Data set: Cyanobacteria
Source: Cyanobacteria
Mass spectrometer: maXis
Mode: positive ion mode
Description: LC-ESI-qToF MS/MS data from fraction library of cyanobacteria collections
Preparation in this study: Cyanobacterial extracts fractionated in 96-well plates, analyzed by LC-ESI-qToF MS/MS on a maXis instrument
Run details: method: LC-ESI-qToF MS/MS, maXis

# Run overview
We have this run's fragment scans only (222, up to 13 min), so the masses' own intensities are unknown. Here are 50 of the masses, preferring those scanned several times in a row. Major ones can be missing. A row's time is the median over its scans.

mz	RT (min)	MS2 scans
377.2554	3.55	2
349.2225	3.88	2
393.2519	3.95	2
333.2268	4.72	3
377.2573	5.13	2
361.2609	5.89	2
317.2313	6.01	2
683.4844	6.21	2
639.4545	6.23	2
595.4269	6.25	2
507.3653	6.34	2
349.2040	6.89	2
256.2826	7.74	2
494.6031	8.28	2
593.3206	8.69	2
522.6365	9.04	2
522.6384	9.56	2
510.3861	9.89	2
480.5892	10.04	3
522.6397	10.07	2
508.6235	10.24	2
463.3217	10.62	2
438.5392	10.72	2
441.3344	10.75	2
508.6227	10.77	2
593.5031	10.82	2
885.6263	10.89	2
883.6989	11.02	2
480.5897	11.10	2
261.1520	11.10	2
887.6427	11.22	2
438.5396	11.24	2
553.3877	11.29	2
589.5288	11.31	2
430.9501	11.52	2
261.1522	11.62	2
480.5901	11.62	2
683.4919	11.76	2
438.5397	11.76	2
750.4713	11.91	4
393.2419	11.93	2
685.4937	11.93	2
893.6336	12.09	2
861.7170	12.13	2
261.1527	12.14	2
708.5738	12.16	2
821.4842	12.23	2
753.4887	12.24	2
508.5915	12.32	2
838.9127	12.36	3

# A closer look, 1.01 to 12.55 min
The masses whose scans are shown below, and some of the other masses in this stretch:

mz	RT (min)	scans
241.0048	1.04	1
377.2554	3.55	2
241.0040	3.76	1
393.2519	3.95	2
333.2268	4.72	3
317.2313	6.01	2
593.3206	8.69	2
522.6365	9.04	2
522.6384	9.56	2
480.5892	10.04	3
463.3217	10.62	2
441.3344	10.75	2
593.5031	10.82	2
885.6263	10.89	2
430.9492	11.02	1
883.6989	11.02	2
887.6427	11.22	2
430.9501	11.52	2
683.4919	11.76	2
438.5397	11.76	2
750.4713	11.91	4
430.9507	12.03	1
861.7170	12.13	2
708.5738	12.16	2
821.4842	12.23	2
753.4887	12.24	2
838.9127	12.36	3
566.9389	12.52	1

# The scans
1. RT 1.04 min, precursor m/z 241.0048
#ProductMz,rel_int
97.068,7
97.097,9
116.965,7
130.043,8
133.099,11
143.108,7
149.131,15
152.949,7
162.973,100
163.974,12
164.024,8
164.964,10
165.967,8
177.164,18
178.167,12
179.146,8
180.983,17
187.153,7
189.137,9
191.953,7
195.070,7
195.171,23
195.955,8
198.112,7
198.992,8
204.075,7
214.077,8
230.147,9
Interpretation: Tentative composition C8H11Cl2O4+. This scan alone may not settle the call. Some main peaks are unassigned, so the spectrum may be mixed.

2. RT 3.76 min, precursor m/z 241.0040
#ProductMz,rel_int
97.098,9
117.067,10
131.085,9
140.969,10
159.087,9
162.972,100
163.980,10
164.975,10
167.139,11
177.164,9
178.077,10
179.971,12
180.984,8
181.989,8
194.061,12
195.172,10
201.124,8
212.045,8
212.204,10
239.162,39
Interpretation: Reads as inorganic or metal-containing ion. This scan alone may not settle the call.

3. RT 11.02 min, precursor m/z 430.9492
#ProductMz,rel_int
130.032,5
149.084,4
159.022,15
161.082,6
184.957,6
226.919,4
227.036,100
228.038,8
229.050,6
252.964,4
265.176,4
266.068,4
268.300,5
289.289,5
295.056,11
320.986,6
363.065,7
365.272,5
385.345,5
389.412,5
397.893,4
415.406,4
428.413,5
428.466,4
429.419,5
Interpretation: Reads as inorganic or metal-containing ion. This scan alone may not settle the call.

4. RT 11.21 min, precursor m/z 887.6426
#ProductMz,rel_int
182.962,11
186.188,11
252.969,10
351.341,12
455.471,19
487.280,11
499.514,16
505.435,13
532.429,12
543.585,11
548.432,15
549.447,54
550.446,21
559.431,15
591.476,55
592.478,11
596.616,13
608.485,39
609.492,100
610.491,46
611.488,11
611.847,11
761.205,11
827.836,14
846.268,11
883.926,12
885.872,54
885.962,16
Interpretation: Tentative composition C54H88NaO8+. This scan alone may not settle the call.
Peak formulas, by exact mass:
- 499.514: C32H67O3+
Candidates for C27H44O4 [2M+Na]+, with the chance of each:
- 0.23 Calcitetrol, C=C1C(=CC=C2CCCC3(C)C2CCC3C(C)CCC(O)C(C)(C)O)CC(O)CC1O
- 0.06 C=C1C(=CC=C2CCC(O)C3(C)C2CCC3C(C)CCCC(C)(C)O)CC(O)CC1O
- 0.71 other

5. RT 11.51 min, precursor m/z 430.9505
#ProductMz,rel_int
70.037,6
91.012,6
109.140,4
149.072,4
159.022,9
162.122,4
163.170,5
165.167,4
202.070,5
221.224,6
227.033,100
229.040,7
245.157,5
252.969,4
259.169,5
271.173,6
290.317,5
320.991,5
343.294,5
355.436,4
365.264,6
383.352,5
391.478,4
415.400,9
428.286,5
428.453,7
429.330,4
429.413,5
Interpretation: Reads as inorganic or metal-containing ion. This scan alone may not settle the call.

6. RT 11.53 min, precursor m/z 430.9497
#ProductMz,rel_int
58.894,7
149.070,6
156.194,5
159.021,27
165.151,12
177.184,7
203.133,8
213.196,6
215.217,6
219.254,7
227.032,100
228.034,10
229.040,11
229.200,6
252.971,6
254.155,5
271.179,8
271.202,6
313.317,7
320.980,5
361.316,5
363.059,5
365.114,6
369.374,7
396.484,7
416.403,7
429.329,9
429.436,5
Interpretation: Reads as inorganic or metal-containing ion. This scan alone may not settle the call.

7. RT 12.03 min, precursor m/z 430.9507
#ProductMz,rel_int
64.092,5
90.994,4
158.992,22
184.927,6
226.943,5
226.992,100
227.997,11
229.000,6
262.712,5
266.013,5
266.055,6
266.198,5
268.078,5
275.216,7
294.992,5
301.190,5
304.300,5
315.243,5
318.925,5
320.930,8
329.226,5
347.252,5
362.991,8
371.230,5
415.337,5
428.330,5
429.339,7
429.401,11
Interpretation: Reads as inorganic or metal-containing ion. This scan alone may not settle the call.

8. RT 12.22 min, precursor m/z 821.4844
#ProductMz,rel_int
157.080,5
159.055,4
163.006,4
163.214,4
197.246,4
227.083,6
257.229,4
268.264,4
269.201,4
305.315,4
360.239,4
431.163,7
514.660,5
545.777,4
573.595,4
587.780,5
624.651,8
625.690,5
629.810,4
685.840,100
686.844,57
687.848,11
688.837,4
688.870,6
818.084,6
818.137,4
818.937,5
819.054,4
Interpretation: Tentative composition C46H70NaO11+. This ion alone may not settle the call. Some main peaks are unassigned, so the spectrum may be mixed.

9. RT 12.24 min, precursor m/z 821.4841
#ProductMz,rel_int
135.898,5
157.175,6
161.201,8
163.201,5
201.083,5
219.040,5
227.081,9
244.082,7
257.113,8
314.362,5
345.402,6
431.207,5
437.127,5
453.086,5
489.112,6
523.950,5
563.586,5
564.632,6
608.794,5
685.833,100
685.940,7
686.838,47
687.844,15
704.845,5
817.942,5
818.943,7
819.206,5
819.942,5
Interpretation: Tentative composition C46H70NaO11+. This ion alone may not settle the call. Some main peaks are unassigned, so the spectrum may be mixed.

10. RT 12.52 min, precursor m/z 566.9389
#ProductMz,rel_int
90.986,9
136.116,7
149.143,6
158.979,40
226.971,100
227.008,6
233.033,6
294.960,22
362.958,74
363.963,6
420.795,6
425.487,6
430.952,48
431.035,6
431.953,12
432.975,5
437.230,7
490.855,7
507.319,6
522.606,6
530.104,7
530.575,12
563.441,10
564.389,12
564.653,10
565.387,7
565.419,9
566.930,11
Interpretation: Reads as inorganic or metal-containing ion. This scan alone may not settle the call.

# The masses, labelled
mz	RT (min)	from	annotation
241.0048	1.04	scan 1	tentatively C8H11Cl2O4+ (the spectrum may be mixed)
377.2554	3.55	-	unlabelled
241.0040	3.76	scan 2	probably an inorganic or metal-containing ion
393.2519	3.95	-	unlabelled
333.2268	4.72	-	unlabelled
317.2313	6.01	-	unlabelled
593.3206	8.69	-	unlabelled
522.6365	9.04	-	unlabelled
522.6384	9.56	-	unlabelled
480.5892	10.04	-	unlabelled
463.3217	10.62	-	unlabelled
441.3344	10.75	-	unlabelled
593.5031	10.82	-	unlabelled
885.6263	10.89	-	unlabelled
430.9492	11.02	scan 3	probably an inorganic or metal-containing ion
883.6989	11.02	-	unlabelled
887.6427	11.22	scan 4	tentatively C54H88NaO8+
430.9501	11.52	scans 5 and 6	probably an inorganic or metal-containing ion
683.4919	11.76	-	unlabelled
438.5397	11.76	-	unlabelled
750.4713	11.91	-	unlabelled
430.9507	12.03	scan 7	probably an inorganic or metal-containing ion
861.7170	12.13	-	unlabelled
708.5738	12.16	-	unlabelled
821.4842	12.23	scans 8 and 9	tentatively C46H70NaO11+ (the spectrum may be mixed)
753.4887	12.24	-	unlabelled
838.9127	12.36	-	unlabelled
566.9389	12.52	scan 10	probably an inorganic or metal-containing ion